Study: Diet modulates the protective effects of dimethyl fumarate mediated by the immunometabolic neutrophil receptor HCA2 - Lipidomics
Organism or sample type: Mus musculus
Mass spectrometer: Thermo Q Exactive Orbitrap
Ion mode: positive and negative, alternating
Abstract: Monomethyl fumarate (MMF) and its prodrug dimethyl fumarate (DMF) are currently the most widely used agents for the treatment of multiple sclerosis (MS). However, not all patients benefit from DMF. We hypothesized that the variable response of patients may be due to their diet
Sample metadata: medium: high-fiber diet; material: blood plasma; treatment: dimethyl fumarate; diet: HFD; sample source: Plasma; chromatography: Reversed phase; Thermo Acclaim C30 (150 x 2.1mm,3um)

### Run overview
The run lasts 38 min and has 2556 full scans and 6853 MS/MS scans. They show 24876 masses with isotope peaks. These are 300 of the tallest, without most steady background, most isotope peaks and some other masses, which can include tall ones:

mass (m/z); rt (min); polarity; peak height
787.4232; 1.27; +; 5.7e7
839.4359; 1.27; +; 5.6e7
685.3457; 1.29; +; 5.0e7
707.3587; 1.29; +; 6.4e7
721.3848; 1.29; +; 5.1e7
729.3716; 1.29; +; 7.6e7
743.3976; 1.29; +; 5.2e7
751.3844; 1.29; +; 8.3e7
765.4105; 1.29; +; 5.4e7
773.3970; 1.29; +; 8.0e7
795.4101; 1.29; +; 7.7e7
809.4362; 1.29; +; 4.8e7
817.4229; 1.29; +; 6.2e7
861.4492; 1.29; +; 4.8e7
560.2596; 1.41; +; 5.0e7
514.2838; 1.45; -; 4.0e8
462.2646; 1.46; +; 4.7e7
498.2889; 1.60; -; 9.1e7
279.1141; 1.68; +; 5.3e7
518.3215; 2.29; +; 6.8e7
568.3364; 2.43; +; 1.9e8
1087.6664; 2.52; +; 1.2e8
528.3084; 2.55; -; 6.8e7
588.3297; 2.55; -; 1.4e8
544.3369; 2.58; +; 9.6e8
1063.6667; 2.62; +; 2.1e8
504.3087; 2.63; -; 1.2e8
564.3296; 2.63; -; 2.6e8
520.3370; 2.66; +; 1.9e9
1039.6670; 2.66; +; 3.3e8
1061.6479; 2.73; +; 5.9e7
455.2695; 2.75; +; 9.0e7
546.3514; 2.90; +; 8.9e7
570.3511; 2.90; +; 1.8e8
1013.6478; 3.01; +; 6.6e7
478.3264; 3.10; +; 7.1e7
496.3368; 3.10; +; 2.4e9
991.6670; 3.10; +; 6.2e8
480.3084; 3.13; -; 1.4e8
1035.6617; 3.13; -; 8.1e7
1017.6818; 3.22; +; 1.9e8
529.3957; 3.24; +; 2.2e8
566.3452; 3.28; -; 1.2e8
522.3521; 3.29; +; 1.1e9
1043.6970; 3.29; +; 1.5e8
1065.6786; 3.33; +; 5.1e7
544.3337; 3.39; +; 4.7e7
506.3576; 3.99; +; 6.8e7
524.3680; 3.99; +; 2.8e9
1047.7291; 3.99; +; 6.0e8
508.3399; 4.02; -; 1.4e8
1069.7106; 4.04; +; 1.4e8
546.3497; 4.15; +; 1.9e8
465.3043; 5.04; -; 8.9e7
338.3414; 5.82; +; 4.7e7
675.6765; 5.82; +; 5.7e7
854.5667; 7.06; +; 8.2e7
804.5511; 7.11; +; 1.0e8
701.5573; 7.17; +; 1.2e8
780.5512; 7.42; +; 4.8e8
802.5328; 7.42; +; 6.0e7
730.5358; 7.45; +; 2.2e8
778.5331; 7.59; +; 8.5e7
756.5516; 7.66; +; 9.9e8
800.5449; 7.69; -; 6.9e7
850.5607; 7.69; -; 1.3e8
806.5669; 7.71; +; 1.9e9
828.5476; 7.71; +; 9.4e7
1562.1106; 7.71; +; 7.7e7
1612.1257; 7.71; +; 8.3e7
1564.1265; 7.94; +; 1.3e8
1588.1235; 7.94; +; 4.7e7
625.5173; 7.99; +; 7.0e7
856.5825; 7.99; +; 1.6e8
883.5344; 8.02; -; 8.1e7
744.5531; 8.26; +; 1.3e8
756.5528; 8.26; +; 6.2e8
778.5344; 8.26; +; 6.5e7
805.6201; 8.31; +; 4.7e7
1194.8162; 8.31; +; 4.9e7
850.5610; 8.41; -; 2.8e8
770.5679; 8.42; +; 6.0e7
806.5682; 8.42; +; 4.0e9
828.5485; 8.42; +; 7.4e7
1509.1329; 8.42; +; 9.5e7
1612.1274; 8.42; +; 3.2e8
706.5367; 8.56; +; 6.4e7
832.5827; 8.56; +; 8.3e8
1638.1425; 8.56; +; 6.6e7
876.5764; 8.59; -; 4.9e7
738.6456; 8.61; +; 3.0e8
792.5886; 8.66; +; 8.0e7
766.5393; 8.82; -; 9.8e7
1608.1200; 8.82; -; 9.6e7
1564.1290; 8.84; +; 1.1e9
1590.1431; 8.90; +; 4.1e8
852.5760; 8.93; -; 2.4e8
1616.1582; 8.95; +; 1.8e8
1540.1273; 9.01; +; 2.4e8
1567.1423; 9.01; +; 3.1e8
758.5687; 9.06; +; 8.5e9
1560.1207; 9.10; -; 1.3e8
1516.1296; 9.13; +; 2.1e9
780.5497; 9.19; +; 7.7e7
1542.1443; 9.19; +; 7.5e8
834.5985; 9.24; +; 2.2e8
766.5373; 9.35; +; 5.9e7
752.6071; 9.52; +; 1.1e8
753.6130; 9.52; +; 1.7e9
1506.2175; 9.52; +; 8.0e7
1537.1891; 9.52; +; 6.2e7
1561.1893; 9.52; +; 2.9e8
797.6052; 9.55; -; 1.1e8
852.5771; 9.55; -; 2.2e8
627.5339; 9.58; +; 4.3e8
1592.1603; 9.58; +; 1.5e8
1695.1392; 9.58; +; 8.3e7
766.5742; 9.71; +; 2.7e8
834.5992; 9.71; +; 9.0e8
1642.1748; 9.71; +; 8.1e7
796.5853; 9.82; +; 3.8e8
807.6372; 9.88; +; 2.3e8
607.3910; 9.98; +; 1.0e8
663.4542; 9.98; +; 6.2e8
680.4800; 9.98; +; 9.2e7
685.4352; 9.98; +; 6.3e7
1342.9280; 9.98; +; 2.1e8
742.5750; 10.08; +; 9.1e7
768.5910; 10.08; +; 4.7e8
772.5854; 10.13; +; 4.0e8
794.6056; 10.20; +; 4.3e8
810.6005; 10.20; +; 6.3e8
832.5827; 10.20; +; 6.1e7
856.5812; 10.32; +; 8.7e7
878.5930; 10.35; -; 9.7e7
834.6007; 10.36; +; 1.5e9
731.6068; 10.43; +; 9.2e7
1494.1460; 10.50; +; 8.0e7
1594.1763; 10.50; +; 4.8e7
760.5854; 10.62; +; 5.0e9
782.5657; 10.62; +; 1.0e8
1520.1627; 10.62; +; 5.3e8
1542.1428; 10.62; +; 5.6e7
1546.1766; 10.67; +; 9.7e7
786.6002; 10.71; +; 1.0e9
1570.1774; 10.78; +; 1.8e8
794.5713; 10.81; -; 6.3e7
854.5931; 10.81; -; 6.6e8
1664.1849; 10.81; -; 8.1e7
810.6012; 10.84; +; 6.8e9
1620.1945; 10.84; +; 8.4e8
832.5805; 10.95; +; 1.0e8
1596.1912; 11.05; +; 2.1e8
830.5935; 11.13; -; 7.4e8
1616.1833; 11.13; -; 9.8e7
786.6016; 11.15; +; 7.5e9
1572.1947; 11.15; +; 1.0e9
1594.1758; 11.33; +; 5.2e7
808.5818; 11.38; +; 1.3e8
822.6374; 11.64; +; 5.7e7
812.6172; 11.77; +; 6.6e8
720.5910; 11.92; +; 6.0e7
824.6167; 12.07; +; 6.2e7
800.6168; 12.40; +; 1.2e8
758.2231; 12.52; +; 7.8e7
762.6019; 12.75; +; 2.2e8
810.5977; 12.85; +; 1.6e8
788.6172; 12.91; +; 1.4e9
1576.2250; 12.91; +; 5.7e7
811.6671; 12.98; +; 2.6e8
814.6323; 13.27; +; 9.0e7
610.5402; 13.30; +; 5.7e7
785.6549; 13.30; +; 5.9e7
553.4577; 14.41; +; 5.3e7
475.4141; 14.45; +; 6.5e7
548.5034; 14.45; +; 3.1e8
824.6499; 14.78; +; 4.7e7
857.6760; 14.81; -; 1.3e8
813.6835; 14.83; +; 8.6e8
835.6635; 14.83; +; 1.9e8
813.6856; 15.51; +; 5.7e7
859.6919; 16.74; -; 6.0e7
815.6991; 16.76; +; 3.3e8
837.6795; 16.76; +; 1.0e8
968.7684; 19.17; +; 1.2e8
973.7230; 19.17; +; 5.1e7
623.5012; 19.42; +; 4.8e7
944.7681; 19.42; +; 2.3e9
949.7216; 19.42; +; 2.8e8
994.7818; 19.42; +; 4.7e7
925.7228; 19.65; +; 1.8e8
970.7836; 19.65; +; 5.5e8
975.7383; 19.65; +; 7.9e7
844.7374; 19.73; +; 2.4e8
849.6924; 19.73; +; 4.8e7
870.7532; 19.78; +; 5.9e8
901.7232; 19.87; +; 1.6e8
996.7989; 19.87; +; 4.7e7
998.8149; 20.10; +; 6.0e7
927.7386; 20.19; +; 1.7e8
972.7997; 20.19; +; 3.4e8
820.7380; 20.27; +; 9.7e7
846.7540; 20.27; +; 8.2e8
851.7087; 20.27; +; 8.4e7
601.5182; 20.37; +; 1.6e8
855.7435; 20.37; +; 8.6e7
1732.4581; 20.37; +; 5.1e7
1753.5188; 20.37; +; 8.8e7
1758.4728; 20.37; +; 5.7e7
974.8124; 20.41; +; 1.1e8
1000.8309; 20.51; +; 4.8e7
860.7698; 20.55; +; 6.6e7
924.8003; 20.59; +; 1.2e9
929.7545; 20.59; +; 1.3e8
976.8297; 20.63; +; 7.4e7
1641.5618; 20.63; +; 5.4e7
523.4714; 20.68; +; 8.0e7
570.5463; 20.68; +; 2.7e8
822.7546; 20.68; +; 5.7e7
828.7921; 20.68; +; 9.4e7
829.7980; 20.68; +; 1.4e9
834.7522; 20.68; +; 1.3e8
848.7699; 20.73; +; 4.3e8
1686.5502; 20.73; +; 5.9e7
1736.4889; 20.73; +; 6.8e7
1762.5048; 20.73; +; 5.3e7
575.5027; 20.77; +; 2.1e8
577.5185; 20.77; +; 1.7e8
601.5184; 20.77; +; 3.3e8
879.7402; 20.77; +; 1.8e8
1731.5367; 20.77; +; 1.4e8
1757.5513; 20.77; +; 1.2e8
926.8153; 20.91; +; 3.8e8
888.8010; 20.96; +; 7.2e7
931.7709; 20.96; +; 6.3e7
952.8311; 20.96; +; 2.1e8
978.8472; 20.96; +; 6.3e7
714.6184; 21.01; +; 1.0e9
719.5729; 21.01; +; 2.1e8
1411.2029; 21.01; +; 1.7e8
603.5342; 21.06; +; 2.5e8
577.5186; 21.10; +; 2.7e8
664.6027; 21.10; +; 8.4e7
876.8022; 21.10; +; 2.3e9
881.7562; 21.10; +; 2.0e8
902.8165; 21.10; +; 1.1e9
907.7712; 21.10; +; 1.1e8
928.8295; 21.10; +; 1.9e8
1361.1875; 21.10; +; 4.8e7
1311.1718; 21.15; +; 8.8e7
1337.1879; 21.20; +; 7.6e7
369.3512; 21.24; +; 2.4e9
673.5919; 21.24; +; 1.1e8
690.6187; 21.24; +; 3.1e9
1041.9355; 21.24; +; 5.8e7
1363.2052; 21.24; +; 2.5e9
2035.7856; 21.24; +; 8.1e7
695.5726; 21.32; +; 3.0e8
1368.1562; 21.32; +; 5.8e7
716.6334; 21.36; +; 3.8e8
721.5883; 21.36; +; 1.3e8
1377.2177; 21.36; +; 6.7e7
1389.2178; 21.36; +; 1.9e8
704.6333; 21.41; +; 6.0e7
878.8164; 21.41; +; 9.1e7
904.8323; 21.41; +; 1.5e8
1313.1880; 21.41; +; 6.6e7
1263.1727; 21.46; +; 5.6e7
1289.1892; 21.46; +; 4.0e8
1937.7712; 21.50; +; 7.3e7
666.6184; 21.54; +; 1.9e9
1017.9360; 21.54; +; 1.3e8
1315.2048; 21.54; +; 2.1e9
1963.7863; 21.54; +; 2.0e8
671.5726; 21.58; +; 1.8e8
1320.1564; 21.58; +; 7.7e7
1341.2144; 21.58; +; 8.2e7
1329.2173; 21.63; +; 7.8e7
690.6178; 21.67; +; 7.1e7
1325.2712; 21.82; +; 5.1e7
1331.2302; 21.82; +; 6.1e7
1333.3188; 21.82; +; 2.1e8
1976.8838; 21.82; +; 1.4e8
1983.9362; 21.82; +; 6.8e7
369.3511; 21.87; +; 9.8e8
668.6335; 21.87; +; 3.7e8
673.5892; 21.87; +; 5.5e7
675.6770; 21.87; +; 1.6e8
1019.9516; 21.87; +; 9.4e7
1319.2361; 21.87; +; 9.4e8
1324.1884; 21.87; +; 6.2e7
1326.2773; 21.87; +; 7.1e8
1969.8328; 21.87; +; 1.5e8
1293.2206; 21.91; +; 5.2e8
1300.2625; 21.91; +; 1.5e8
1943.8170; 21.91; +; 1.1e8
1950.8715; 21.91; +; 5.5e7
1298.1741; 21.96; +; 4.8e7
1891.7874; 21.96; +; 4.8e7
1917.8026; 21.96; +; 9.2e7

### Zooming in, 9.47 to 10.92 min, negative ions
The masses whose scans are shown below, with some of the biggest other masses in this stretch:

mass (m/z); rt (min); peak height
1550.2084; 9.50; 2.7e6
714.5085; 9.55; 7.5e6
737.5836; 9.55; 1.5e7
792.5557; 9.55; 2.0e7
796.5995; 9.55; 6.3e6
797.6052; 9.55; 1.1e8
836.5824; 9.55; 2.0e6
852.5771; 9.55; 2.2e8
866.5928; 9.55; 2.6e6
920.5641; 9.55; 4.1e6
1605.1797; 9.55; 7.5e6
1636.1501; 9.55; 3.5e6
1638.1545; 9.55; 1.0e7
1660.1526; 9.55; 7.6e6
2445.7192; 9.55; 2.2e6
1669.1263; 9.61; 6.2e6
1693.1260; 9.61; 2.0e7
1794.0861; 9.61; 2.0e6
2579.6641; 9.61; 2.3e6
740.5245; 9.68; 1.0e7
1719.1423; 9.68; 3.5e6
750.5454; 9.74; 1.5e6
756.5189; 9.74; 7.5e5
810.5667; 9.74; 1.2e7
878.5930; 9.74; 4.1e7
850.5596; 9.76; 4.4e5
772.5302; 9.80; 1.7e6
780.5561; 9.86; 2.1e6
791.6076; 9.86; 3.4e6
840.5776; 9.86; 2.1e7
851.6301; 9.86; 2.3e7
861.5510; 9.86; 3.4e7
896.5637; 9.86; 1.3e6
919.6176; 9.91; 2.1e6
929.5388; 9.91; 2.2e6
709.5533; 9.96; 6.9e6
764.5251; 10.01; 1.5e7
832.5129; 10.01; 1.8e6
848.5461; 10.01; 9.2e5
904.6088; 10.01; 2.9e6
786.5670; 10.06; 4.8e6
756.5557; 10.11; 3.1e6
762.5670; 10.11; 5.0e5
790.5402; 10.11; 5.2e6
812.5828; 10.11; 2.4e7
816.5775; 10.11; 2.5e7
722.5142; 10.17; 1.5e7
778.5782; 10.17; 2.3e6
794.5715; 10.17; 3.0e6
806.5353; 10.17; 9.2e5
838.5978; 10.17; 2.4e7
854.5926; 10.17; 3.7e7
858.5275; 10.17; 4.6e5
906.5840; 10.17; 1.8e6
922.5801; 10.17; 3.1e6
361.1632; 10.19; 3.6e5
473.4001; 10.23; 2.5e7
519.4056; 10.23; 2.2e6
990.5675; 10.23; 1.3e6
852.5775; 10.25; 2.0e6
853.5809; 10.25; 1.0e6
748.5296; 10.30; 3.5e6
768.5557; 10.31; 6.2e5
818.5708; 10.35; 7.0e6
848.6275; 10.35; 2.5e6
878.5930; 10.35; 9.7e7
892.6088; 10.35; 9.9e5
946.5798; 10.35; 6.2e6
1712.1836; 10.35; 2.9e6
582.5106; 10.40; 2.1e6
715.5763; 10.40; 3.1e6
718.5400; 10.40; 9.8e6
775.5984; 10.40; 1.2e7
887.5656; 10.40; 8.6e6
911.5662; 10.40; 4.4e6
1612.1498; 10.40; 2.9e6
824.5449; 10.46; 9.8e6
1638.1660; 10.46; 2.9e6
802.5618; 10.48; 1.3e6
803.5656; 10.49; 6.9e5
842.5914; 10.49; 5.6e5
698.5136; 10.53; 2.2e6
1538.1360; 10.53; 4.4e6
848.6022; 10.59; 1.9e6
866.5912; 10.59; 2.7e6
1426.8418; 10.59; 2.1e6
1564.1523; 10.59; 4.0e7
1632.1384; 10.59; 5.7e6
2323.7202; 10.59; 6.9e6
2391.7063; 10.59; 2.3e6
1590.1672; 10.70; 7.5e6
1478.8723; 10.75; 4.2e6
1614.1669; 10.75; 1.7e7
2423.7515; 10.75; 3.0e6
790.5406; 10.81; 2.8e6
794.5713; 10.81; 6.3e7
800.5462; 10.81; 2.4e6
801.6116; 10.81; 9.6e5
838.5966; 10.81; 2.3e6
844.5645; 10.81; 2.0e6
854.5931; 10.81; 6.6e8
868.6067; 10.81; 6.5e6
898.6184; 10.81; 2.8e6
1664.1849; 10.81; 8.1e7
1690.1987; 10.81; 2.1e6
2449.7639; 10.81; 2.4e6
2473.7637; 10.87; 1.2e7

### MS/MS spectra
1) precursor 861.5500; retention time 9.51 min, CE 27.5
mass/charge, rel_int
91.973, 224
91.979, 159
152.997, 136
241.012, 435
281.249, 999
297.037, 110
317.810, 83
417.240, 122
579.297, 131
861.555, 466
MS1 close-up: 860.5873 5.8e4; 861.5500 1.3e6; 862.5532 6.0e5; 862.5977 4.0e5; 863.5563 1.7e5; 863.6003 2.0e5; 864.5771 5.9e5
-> PI 18:1_18:1, C45H83O13P, [M-H]-; phosphatidylinositol by its class-specific fragments.
Peak assignments:
m/z 152.997 C3H6O5P-
m/z 241.012 C6H10O8P-
m/z 281.249 C18H33O2-
m/z 579.297 C27H48O11P-
m/z 861.555 precursor

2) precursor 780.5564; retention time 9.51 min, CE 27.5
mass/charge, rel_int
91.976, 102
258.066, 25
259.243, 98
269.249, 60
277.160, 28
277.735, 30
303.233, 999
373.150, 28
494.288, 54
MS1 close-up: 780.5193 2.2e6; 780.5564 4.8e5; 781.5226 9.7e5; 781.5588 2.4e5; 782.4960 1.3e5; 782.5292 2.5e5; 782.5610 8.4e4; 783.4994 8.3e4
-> Ion C44H79NO8P-, likely [M-H]- of C44H80NO8P; structure open. Confidence 0.79. Likely class: Glycerophospholipids. The spectrum may be mixed.
Ranked candidates for C44H80NO8P [M-H]-:
CCCCCC=CCC=CCC=CCC=CCCCC(=O)OC(COC(=O)CCCCCCCCCCCCCCCC)COP(=O)(O)OCCN(C)C (in silico) 0.12
CCCCCC=CCC=CCC=CCC=CCCCC(=O)OCC(COP(=O)(O)OCCN(C)C)OC(=O)CCCCCCCCCCCCCCCC (in silico) 0.04
not listed 0.84
Peak assignments:
m/z 259.243 C19H31-
m/z 269.249 C17H33O2-
m/z 303.233 C20H31O2-
m/z 494.288 C23H45NO8P-

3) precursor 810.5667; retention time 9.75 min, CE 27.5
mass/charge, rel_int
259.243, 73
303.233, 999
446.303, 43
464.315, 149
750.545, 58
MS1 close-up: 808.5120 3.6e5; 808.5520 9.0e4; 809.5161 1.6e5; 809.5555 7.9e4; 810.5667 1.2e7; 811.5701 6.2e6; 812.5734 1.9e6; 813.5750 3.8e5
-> Tentatively the lipid PC O-36:5 (C44H80NO7P, [M+HCOO]-). Confidence 0.54.
Peak assignments:
m/z 259.243 C19H31-
m/z 303.233 C20H31O2-
m/z 446.303 C23H45NO5P-
m/z 464.315 C23H47NO6P-
m/z 750.545 C43H77NO7P- (loss of C2H4O2)

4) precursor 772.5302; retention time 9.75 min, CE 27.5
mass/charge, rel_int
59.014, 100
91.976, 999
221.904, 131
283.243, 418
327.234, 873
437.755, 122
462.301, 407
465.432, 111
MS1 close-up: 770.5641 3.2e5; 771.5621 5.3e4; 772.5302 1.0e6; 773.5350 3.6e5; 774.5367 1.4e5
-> Ion formula C45H75NO7P-; adduct and structure open. Confidence 1.00. Likely class: Glycerophospholipids.
Peak assignments:
m/z 59.014 C2H3O2-
m/z 283.243 C21H31-
m/z 465.432 C30H57O3-

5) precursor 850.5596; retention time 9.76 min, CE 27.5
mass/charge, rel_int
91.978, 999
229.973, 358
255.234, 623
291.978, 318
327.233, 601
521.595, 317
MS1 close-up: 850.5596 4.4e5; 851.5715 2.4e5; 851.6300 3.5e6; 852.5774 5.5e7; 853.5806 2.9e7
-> Tentative composition C47H81NO10P-. Confidence 0.59.
Peak assignments:
m/z 229.973 C3H5NO9P-
m/z 255.234 C16H31O2-

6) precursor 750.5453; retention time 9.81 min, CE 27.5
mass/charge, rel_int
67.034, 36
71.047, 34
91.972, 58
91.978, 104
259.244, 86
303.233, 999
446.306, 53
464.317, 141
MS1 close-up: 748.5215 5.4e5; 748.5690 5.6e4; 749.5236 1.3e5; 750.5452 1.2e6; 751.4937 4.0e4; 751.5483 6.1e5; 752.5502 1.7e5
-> Ion C43H77NO7P-, likely [M-H]- of C43H78NO7P; structure open. Confidence 0.82. Likely class: Glycerophospholipids.
Peak assignments:
m/z 259.244 C19H31-
m/z 303.233 C20H31O2-
m/z 446.306 C23H45NO5P-
m/z 464.317 C23H47NO6P-

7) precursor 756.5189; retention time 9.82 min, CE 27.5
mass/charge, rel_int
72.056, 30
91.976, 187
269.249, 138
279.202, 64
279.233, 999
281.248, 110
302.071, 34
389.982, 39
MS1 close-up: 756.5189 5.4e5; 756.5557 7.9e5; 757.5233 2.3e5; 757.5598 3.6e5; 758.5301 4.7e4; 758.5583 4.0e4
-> Ion C41H75NO9P-, likely [M-H]- of C41H76NO9P; structure open. Confidence 0.71. Likely class: Glycerophospholipids. The spectrum may be mixed.
Peak assignments:
m/z 269.249 C17H33O2-
m/z 279.233 C18H31O2-
m/z 281.248 C18H33O2-

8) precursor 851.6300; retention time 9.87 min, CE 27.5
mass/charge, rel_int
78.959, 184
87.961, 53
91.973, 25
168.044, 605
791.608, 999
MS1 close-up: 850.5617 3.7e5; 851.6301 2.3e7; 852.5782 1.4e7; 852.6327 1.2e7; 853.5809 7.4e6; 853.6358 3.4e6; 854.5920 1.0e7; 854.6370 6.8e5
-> Tentatively the lipid SM 42:5;O2 (C47H87N2O6P, [M+HCOO]-). Confidence 0.64.
Peak assignments:
m/z 78.959 O3P-
m/z 168.044 C4H11NO4P-
m/z 791.608 C46H84N2O6P- (loss of C2H4O2)

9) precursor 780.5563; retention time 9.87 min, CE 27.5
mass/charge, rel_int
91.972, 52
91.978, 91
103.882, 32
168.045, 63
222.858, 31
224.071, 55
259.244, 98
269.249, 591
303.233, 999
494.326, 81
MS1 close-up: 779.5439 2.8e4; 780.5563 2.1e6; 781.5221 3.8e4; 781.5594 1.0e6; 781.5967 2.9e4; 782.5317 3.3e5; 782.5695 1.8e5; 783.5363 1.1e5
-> Ion C44H79NO8P-, likely [M-H]- of C44H80NO8P; structure open. Confidence 0.81. Likely class: Glycerophospholipids.
Ranked candidates for C44H80NO8P [M-H]-:
CCCCCC=CCC=CCC=CCC=CCCCC(=O)OC(COC(=O)CCCCCCCCCCCCCCCC)COP(=O)(O)OCCN(C)C (in silico) 0.12
CCCCCC=CCC=CCC=CCC=CCCCC(=O)OCC(COP(=O)(O)OCCN(C)C)OC(=O)CCCCCCCCCCCCCCCC (in silico) 0.04
not listed 0.84
Peak assignments:
m/z 168.045 C4H11NO4P-
m/z 259.244 C19H31-
m/z 269.249 C17H33O2-
m/z 303.233 C20H31O2-
m/z 494.326 C24H49NO7P-

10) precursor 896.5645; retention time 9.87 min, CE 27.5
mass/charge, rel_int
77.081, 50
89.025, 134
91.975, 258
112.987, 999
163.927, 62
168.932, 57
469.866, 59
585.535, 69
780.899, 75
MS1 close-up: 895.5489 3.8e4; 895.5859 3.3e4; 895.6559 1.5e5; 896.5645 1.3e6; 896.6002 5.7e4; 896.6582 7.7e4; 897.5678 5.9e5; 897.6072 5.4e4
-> Tentative composition C48H83NO12P-. Another ion of the same compound would help confirm this.

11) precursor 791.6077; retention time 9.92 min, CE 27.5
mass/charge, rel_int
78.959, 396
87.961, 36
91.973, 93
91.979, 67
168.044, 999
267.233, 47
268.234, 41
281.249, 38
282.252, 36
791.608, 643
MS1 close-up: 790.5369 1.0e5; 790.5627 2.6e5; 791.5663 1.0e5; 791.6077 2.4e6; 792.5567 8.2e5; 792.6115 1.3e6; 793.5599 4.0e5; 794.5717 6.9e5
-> Appears at about the same time as scan 8, whose fragments include this mass, so it may be a piece broken off in the ion source. Going by this scan only: Tentatively the lipid SM 41:5;O2 (C46H85N2O6P, [M-H]-). A better scan would help confirm this. Confidence 0.74.
Peak assignments:
m/z 78.959 O3P-
m/z 168.044 C4H11NO4P-
m/z 267.233 C17H31O2-
m/z 791.608 precursor

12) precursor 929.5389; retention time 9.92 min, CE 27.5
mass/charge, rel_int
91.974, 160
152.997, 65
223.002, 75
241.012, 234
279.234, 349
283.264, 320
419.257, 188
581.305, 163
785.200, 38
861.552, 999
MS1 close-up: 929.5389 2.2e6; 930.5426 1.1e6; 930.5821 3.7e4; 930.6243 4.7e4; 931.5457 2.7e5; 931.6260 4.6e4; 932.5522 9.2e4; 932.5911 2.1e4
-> This mass peaks at the same time as that of scan 1, and together they fit one molecule, C45H83O13P, as [M-H]- there and [M-H+HCOONa]- here. Probably PI 36:2, C45H83O13P, as [M-H+HCOONa]-. Another ion of the same compound would help confirm this. Confidence 0.90.
Peak assignments:
m/z 283.264 C18H35O2-
m/z 581.305 C25H51NaO11P-

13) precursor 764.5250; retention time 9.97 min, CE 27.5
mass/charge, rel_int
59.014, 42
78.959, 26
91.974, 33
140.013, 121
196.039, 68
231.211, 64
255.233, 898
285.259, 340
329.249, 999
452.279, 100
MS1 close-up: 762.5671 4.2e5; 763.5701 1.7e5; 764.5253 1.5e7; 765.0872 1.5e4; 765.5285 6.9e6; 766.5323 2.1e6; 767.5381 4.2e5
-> The fragments point to phosphatidylethanolamine: PE 16:0_22:5, C43H76NO8P, [M-H]-.
Peak assignments:
m/z 59.014 C2H3O2-
m/z 140.013 C2H7NO4P-
m/z 196.039 C5H11NO5P-
m/z 231.211 C17H27-
m/z 255.233 C16H31O2-
m/z 285.259 C21H33-
m/z 329.249 C22H33O2-
m/z 452.279 C21H43NO7P-

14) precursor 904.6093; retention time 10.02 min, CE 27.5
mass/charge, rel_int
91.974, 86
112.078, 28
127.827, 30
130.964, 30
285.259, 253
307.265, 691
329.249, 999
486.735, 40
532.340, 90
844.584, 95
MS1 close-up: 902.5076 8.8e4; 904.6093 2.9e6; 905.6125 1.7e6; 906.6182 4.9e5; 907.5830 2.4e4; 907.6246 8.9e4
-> PC 20:2_22:5, C50H86NO8P, [M+HCOO]-; phosphatidylcholine by its class-specific fragments.
Peak assignments:
m/z 285.259 C21H33-
m/z 307.265 C20H35O2-
m/z 329.249 C22H33O2-
m/z 844.584 C49H83NO8P- (loss of C2H4O2)

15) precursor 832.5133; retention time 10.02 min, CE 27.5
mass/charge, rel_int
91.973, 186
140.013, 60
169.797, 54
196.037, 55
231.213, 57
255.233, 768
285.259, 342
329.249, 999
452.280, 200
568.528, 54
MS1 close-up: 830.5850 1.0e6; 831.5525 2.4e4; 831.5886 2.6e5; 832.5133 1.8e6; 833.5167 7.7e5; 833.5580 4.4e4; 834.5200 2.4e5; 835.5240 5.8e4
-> Appears at about the same time as scan 13, and together they fit one molecule, C43H76NO8P, as [M-H]- there and [M-H+HCOONa]- here. Lipid PE 38:5 (C43H76NO8P, [M-H+HCOONa]-); chains and positions are not fixed. Another ion of the same compound would help confirm this. Confidence 0.91.
Peak assignments:
m/z 231.213 C17H27-
m/z 255.233 C16H31O2-

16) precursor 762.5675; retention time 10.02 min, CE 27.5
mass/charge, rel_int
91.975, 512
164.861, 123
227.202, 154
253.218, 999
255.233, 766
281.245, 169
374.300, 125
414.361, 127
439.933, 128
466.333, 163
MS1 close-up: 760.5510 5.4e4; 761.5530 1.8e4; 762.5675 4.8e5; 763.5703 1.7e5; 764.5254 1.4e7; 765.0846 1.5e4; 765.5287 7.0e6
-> Ion C41H81NO9P-, likely [M+HCOO]- of C40H80NO7P; structure open. Confidence 0.73.
Peak assignments:
m/z 227.202 C14H27O2-
m/z 253.218 C16H29O2-
m/z 255.233 C16H31O2-
m/z 414.361 C24H48NO4-
m/z 466.333 C23H49NO6P-

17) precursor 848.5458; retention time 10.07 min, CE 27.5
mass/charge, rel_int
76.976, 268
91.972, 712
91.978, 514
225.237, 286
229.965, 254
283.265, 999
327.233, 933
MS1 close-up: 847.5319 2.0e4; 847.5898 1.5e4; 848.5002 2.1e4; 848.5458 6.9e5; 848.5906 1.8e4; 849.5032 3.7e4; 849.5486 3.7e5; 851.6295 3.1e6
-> Tentative composition C47H79NO10P-. A better scan would help confirm this. Confidence 0.70.
Peak assignments:
m/z 283.265 C18H35O2-

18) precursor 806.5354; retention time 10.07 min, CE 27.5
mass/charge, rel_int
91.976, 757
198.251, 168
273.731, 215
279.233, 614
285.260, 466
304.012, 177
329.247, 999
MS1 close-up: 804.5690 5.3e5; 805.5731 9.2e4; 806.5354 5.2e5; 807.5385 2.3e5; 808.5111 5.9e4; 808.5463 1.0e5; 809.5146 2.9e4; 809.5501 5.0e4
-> Tentative composition C45H77NO9P-. Confidence 0.61.
Ranked candidates for C45H78NO9P [M-H]-:
CCCCCC=CCC=CCC=CCC=CCC=CCCC(=O)OCC(COP(=O)(O)OCCNC(=O)CCCCC)OC(=O)CCCCCCCCCCC 0.05
CCCCCC=CCC=CCC=CCC=CCC=CCCC(=O)OCC(COP(=O)(O)OCCNC(=O)CCCCCCCCC)OC(=O)CCCCCCC 0.05
CCCCCC=CCC=CCC=CCC=CCC=CCCC(=O)OCC(COP(=O)(O)OCCNC(=O)CCCCCCC)OC(=O)CCCCCCCCC 0.05
not listed 0.85
Peak assignments:
m/z 279.233 C18H31O2-
m/z 285.260 C21H33-
m/z 329.247 C22H33O2-

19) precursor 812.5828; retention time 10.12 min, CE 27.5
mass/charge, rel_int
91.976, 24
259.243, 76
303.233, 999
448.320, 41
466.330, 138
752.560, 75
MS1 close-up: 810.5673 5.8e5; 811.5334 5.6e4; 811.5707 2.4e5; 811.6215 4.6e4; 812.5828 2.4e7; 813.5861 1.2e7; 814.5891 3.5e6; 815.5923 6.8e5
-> Tentatively the lipid PC O-36:4 (C44H82NO7P, [M+HCOO]-). Confidence 0.59.
Peak assignments:
m/z 259.243 C19H31-
m/z 303.233 C20H31O2-
m/z 448.320 C23H47NO5P-
m/z 466.330 C23H49NO6P-
m/z 752.560 C43H79NO7P- (loss of C2H4O2)

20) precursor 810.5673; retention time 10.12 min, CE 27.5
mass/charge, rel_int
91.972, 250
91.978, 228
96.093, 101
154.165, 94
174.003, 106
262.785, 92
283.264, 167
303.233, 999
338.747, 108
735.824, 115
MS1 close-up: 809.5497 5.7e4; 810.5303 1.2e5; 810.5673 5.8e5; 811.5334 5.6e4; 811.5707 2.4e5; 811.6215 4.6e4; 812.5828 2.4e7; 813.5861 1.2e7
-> Probably PC O-36:5, C44H80NO7P, as [M+HCOO]-. Confidence 0.71.
Peak assignments:
m/z 283.264 C18H35O2-
m/z 303.233 C20H31O2-

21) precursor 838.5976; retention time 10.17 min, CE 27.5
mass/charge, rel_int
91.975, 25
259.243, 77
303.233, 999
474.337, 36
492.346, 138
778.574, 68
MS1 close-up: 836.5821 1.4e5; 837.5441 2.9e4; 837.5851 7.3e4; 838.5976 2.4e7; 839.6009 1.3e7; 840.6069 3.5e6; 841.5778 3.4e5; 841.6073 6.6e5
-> Ion C47H85NO9P-, likely [M+HCOO]- of C46H84NO7P; structure open. Confidence 0.93. Likely class: Glycerophospholipids.
Peak assignments:
m/z 259.243 C19H31-
m/z 303.233 C20H31O2-
m/z 492.346 C25H51NO6P-
m/z 778.574 C45H81NO7P- (loss of C2H4O2)

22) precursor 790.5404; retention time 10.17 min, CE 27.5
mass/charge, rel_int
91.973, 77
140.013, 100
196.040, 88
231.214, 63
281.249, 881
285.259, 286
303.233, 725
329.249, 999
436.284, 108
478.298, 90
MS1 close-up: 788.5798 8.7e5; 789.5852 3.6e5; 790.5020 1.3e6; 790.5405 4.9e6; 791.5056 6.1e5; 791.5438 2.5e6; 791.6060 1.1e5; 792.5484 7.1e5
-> Lipid: PE 18:1_22:5 (C45H78NO8P, [M-H]-).
Peak assignments:
m/z 140.013 C2H7NO4P-
m/z 231.214 C17H27-
m/z 281.249 C18H33O2-
m/z 285.259 C21H33-
m/z 303.233 C20H31O2-
m/z 329.249 C22H33O2-
m/z 478.298 C23H45NO7P-

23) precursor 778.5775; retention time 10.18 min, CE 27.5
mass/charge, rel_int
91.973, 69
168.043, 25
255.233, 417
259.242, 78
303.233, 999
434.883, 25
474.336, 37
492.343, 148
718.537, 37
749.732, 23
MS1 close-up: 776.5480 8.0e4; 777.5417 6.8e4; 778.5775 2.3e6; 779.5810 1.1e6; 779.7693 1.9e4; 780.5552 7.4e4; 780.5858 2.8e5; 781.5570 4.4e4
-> Ion C45H81NO7P-, likely [M-H]- of C45H82NO7P; structure open. Confidence 0.89. Likely class: Glycerophospholipids.
Peak assignments:
m/z 255.233 C16H31O2-
m/z 259.242 C19H31-
m/z 303.233 C20H31O2-

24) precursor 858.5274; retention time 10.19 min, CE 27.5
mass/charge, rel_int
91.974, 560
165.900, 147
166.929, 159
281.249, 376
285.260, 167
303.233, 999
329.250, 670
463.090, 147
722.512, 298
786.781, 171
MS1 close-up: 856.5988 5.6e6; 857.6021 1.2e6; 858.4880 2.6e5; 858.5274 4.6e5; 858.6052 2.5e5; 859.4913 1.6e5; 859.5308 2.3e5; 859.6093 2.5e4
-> Elutes with scan 22, and together they fit one molecule, C45H78NO8P, as [M-H]- there and [M-H+HCOONa]- here. Going by this scan only: Ion formula C48H77NO10P-; adduct and structure open. Confidence 0.91. Likely class: Glycerophospholipids.
Peak assignments:
m/z 281.249 C18H33O2-
m/z 285.260 C21H33-
m/z 303.233 C20H31O2-
m/z 329.250 C22H33O2-
m/z 722.512 C41H73NO7P-

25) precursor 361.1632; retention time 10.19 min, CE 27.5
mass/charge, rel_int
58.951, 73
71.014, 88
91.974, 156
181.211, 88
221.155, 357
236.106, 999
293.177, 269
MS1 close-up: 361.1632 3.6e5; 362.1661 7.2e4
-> Ion C18H26NaO6-, likely [M-H+HCOONa]- of C17H26O4; structure open. Another ion of the same compound would help confirm this. Confidence 0.88.
Peak assignments:
m/z 71.014 C3H3O2-
m/z 221.155 C14H21O2-
m/z 293.177 C17H25O4- (loss of CHNaO2)

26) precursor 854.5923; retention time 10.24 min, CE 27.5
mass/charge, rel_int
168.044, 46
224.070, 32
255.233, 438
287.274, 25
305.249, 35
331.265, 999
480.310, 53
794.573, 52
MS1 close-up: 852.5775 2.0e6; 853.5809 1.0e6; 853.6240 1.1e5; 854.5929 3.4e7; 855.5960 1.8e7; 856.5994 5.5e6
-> PC 16:0_22:4, C46H84NO8P, [M+HCOO]-; phosphatidylcholine by its class-specific fragments.
Peak assignments:
m/z 168.044 C4H11NO4P-
m/z 255.233 C16H31O2-
m/z 331.265 C22H35O2-
m/z 480.310 C23H47NO7P-
m/z 794.573 C45H81NO8P- (loss of C2H4O2)

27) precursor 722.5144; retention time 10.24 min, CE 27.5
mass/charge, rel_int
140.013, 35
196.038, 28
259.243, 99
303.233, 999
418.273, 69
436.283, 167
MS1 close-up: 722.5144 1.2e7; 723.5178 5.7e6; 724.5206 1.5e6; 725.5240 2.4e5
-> Ion formula C41H73NO7P-; adduct and structure open. Confidence 1.00. Likely class: Glycerophospholipids.
Peak assignments:
m/z 259.243 C19H31-
m/z 303.233 C20H31O2-
m/z 418.273 C21H41NO5P-
m/z 436.283 C21H43NO6P-

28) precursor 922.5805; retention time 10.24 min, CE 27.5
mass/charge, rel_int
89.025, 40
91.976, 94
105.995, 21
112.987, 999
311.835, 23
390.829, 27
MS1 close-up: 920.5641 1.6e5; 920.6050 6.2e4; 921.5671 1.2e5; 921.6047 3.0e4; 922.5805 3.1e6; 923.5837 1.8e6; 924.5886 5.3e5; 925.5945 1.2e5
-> Comes out with scan 26, and together they fit one molecule, C46H84NO8P, as [M+HCOO]- there and [M+HCOO+HCOONa]- here. Without that clue: Tentative composition C50H85NO12P-. A better scan would help confirm this. Confidence 0.73.
Peak assignments:
m/z 89.025 C3H5O3-
m/z 112.987 C4HO4-

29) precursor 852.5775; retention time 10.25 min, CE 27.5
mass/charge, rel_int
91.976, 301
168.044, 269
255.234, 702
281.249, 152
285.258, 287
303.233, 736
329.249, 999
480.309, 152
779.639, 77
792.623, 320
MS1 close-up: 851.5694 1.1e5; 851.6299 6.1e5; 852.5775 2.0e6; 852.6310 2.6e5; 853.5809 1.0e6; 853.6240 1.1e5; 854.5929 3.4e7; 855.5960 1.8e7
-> Tentatively the lipid PC 38:5 (C46H82NO8P, [M+HCOO]-). Confidence 0.58.
Peak assignments:
m/z 168.044 C4H11NO4P-
m/z 255.234 C16H31O2-
m/z 281.249 C18H33O2-
m/z 285.258 C21H33-
m/z 303.233 C20H31O2-
m/z 329.249 C22H33O2-
m/z 480.309 C23H47NO7P-

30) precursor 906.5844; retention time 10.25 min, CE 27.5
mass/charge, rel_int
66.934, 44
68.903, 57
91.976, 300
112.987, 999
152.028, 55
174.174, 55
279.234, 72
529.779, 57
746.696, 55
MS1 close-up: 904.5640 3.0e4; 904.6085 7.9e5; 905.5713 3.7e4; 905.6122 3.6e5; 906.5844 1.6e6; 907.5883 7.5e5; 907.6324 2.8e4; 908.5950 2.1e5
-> Comes out with scan 21, and the two masses fit one molecule, C46H84NO7P, as [M+HCOO]- there and [M+HCOO+HCOONa]- here. The ion is then C48H86NNaO11P-.

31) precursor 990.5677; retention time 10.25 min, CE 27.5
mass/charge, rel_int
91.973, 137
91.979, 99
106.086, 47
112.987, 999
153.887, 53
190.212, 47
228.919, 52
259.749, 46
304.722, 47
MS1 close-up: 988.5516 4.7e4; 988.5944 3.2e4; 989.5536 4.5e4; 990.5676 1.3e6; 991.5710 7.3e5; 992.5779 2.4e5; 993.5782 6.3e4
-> Tentative composition C51H86NNaO14P-. Another ion of the same compound would help confirm this. Confidence 0.73.

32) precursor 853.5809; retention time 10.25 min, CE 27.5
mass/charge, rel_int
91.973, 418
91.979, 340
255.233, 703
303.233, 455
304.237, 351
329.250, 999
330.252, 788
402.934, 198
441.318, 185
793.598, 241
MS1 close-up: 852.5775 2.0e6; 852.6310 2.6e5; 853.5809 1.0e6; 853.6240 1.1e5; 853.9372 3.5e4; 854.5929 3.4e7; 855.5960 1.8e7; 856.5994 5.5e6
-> Tentative composition C47H83NO10P-. The selected precursor is its M+1 isotope peak.

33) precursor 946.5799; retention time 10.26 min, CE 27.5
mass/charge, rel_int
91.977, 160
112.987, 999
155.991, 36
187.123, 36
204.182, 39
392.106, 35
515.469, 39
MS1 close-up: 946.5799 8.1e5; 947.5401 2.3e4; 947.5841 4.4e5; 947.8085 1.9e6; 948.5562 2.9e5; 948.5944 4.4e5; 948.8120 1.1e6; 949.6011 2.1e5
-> Tentatively the lipid PS 44:8 (C50H82NO10P, [M+CH3COO]-). A better scan would help confirm this. Confidence 0.67.
Peak assignments:
m/z 112.987 C4HO4-

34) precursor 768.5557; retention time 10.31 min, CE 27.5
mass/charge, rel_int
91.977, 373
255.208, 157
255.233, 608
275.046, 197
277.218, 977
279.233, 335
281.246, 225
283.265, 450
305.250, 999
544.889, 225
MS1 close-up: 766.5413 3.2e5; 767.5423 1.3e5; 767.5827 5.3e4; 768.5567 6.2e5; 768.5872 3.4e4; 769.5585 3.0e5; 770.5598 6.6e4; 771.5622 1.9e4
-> Ion C43H79NO8P-, likely [M-H]- of C43H80NO8P; structure open. Confidence 0.90. Likely class: Glycerophospholipids.
Ranked candidates for C43H80NO8P [M-H]-:
PE-NMe2(18:3(9Z,12Z,15Z)/18:0), CCC=CCC=CCC=CCCCCCCCC(=O)OCC(COP(=O)(O)OCCN(C)C)OC(=O)CCCCCCCCCCCCCCCCC 0.29
not listed 0.71
Peak assignments:
m/z 255.233 C16H31O2-
m/z 277.218 C18H29O2-
m/z 279.233 C18H31O2-
m/z 283.265 C18H35O2-
m/z 305.250 C20H33O2-

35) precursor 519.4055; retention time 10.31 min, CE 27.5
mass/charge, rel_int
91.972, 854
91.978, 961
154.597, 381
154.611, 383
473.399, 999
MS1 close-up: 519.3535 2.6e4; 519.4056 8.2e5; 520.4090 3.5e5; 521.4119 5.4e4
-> Tentative composition C32H55O5-. Much of the strong signal is not assigned to this ion.

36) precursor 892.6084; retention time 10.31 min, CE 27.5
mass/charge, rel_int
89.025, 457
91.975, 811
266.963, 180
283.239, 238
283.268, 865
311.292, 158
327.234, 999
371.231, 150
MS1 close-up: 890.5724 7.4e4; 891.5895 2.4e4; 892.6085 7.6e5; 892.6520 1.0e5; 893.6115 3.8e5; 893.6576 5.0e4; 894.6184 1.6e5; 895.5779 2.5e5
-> Probably PC 40:6, C48H84NO8P, as [M+CH3COO]-. Confidence 0.89.
Peak assignments:
m/z 89.025 C3H5O3-

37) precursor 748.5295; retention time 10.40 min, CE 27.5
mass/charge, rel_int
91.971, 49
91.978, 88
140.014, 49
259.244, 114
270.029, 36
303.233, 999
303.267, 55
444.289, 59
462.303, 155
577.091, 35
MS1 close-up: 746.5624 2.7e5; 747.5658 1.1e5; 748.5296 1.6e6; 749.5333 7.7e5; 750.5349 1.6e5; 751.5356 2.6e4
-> Ion C43H75NO7P-, likely [M-H]- of C43H76NO7P; structure open. Confidence 0.98. Likely class: Glycerophospholipids.
Peak assignments:
m/z 259.244 C19H31-
m/z 303.233 C20H31O2-
m/z 444.289 C23H43NO5P-
m/z 462.303 C23H45NO6P-

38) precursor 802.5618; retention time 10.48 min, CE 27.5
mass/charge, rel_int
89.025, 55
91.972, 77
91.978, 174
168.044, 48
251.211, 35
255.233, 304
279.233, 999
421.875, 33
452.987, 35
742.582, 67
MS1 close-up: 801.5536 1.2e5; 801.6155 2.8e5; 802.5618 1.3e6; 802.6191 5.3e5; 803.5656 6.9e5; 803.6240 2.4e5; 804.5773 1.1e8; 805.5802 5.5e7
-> Tentative composition C43H81NO10P-. Confidence 0.81.
Peak assignments:
m/z 89.025 C3H5O3-
m/z 168.044 C4H11NO4P-
m/z 255.233 C16H31O2-
m/z 279.233 C18H31O2-

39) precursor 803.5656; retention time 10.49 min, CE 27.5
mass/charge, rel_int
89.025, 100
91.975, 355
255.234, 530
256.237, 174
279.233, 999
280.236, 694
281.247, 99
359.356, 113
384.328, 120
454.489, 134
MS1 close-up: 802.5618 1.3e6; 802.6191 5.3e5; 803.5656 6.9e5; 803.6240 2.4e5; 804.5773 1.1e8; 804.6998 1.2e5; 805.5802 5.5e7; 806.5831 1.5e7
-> Tentatively the lipid PC 34:2 (C42H80NO8P, [M+HCOO]-). The selected precursor is its M+1 isotope peak. Confidence 0.57.

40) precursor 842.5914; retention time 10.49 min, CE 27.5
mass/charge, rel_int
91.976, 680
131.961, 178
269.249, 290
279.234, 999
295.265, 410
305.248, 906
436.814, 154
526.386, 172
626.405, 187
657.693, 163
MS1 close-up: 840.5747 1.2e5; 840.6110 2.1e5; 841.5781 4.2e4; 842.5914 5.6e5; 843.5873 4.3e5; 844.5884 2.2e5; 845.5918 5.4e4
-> Ion formula C46H85NO10P-; adduct and structure open. Confidence 0.97. Likely class: Glycerophospholipids.
Peak assignments:
m/z 269.249 C17H33O2-
m/z 279.234 C18H31O2-
m/z 295.265 C19H35O2-
m/z 305.248 C20H33O2-
m/z 526.386 C26H57NO7P-
m/z 626.405 C30H61NO10P-

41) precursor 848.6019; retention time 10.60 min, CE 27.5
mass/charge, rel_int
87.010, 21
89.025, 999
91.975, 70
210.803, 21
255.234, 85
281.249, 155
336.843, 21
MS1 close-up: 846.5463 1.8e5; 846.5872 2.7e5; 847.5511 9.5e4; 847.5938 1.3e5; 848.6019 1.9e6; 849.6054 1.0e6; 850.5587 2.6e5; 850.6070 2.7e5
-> Ion formula C45H87NO11P-; adduct and structure open. Another ion of the same compound would help confirm this. Confidence 0.91.
Peak assignments:
m/z 89.025 C3H5O3-
m/z 255.234 C16H31O2-
m/z 281.249 C18H33O2-

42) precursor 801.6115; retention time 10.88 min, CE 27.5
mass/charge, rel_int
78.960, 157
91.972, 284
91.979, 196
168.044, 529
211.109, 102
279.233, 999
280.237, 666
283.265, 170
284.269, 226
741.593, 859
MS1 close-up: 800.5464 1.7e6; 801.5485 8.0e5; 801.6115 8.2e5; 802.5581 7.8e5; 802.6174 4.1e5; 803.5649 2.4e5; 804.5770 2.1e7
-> Lipid: SM 38:2;O2 (C43H85N2O6P, [M+HCOO]-).
Peak assignments:
m/z 78.960 O3P-
m/z 168.044 C4H11NO4P-
m/z 211.109 C10H15N2O3-
m/z 279.233 C18H31O2-
m/z 283.265 C18H35O2-
m/z 741.593 C42H82N2O6P- (loss of C2H4O2)

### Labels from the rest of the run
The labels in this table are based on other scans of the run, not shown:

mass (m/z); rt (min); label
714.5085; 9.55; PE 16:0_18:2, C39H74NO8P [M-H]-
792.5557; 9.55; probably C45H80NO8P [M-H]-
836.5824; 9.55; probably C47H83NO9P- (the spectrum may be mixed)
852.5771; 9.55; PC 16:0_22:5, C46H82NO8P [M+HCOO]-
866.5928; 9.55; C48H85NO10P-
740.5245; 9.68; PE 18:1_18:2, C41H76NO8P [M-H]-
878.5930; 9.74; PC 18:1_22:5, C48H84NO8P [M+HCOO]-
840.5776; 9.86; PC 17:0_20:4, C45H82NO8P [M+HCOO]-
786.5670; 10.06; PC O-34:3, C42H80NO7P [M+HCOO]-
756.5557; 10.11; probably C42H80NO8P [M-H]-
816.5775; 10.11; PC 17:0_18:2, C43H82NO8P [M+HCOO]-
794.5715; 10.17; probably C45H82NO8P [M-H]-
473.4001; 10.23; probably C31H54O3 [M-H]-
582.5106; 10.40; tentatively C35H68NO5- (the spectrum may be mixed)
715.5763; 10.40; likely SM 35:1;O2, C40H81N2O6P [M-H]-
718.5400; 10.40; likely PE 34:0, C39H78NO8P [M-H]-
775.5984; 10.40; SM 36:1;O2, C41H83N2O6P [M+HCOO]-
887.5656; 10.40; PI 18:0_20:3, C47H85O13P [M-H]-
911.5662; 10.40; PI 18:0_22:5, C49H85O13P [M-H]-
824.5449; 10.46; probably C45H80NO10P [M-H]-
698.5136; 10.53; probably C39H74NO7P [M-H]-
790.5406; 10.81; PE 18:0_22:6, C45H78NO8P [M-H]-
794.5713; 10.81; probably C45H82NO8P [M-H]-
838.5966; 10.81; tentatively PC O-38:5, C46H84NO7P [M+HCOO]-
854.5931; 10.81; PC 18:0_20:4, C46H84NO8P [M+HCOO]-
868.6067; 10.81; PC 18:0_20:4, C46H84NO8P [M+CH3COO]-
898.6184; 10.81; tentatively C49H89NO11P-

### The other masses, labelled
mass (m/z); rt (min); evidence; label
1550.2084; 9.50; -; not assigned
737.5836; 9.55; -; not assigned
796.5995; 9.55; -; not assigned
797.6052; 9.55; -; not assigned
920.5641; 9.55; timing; probably [M+HCOO+HCOONa]- of the molecule that gives 852.5771 (PC 16:0_22:5)
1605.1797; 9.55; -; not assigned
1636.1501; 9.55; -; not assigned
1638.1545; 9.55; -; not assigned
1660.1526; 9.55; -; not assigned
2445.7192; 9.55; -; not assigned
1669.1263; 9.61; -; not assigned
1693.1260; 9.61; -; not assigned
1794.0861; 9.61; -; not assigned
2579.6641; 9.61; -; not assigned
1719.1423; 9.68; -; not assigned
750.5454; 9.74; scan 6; probably C43H78NO7P [M-H]-
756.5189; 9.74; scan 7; probably C41H76NO9P [M-H]- (the spectrum may be mixed)
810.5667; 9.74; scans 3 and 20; likely PC O-36:5, C44H80NO7P [M+HCOO]-
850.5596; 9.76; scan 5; tentatively C47H81NO10P-
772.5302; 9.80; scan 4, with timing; C45H75NO7P-, though it may just be [M+Na-2H]- of the molecule that gives 750.5454 (C43H78NO7P)
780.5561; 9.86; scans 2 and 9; probably C44H80NO8P [M-H]- (the spectrum may be mixed)
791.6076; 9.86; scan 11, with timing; tentatively SM 41:5;O2, C46H85N2O6P [M-H]-, though it may just be an in-source fragment of the molecule that gives 851.6301 (tentatively SM 42:5;O2)
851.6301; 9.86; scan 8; tentatively SM 42:5;O2, C47H87N2O6P [M+HCOO]-
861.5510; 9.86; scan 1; PI 18:1_18:1, C45H83O13P [M-H]-
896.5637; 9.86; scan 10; tentatively C48H83NO12P-
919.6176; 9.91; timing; probably [M+HCOO+HCOONa]- of the molecule that gives 851.6301 (tentatively SM 42:5;O2)
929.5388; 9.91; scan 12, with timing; probably [M-H+HCOONa]- of the molecule that gives 861.5510 (PI 18:1_18:1)
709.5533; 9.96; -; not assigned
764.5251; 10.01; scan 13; PE 16:0_22:5, C43H76NO8P [M-H]-
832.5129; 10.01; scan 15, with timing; probably [M-H+HCOONa]- of the molecule that gives 764.5251 (PE 16:0_22:5)
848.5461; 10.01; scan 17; tentatively C47H79NO10P-
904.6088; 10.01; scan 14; PC 20:2_22:5, C50H86NO8P [M+HCOO]-
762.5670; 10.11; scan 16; probably C40H80NO7P [M+HCOO]-
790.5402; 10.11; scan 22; PE 18:1_22:5, C45H78NO8P [M-H]-
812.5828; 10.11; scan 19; tentatively PC O-36:4, C44H82NO7P [M+HCOO]-
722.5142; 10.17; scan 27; C41H73NO7P-
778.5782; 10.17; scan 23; probably C45H82NO7P [M-H]-
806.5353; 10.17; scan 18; tentatively C45H77NO9P-
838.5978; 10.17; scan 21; probably C46H84NO7P [M+HCOO]-
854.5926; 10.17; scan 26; PC 16:0_22:4, C46H84NO8P [M+HCOO]-
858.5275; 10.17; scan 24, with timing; C48H77NO10P-, though it may just be [M-H+HCOONa]- of the molecule that gives 790.5402 (PE 18:1_22:5)
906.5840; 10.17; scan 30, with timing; probably [M+HCOO+HCOONa]- of the molecule that gives 838.5978 (C46H84NO7P)
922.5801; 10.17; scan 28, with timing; tentatively C50H85NO12P-, though it may just be [M+HCOO+HCOONa]- of the molecule that gives 854.5926 (PC 16:0_22:4)
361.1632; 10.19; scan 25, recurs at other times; probably C17H26O4 [M-H+HCOONa]- (perhaps background, or a peak's tail)
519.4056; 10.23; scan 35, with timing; probably [M+HCOO]- of the molecule that gives 473.4001 (C31H54O3)
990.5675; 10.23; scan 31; tentatively C51H86NNaO14P-
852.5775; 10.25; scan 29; tentatively PC 38:5, C46H82NO8P [M+HCOO]-
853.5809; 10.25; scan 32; perhaps an isotope peak of C47H83NO10P-
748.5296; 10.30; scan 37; probably C43H76NO7P [M-H]-
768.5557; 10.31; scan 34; probably C43H80NO8P [M-H]-
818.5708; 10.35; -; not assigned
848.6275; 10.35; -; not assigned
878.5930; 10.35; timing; probably [M+HCOO]- of the molecule that gives 892.6088 (likely PC 40:6)
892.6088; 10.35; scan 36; likely PC 40:6, C48H84NO8P [M+CH3COO]-
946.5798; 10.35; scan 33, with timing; tentatively PS 44:8, C50H82NO10P [M+CH3COO]-, though it may just be [M+CF3COO]- of the molecule that gives 892.6088 (likely PC 40:6)
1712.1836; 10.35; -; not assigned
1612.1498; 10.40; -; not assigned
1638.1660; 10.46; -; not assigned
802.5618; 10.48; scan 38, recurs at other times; tentatively C43H81NO10P- (perhaps background, or a peak's tail)
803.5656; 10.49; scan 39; perhaps an isotope peak of C43H81NO10P-
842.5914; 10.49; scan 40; C46H85NO10P-
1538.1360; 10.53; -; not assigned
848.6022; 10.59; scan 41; probably C45H87NO11P-
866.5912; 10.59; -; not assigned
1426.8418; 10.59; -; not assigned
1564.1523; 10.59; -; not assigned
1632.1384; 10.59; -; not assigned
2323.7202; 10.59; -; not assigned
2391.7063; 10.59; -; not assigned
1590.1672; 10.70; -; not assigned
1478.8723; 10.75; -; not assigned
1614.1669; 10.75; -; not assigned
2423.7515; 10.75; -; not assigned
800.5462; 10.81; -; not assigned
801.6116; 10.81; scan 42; SM 38:2;O2, C43H85N2O6P [M+HCOO]-
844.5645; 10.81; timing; probably [M+Cl]- of the molecule that gives 854.5931 (PC 18:0_20:4)
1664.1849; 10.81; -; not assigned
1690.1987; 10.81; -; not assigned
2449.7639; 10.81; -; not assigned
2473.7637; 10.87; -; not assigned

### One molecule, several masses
- At 9.55 min, 2 masses probably come from one molecule, PC 16:0_22:5 (C46H82NO8P): 852.5771 [M+HCOO]- and 920.5641 [M+HCOO+HCOONa]-.
- At 9.86 min, 2 masses probably come from one molecule, PI 18:1_18:1 (C45H83O13P): 861.5510 [M-H]- and 929.5388 [M-H+HCOONa]-.
- At 9.86 min, 2 masses probably come from one molecule, tentatively SM 42:5;O2 (C47H87N2O6P): 851.6301 [M+HCOO]- and 919.6176 [M+HCOO+HCOONa]-.
- At 10.01 min, 2 masses probably come from one molecule, PE 16:0_22:5 (C43H76NO8P): 764.5251 [M-H]- and 832.5129 [M-H+HCOONa]-.
- At 10.17 min, 2 masses probably come from one molecule, C46H84NO7P: 838.5978 [M+HCOO]- and 906.5840 [M+HCOO+HCOONa]-.
- At 10.23 min, 2 masses probably come from one molecule, C31H54O3: 473.4001 [M-H]- and 519.4056 [M+HCOO]-.
- At 10.35 min, 2 masses probably come from one molecule, likely PC 40:6 (C48H84NO8P): 892.6088 [M+CH3COO]- and 878.5930 [M+HCOO]-.
- At 10.81 min, 2 masses probably come from one molecule, PC 18:0_20:4 (C46H84NO8P): 854.5931 [M+HCOO]- and 844.5645 [M+Cl]-.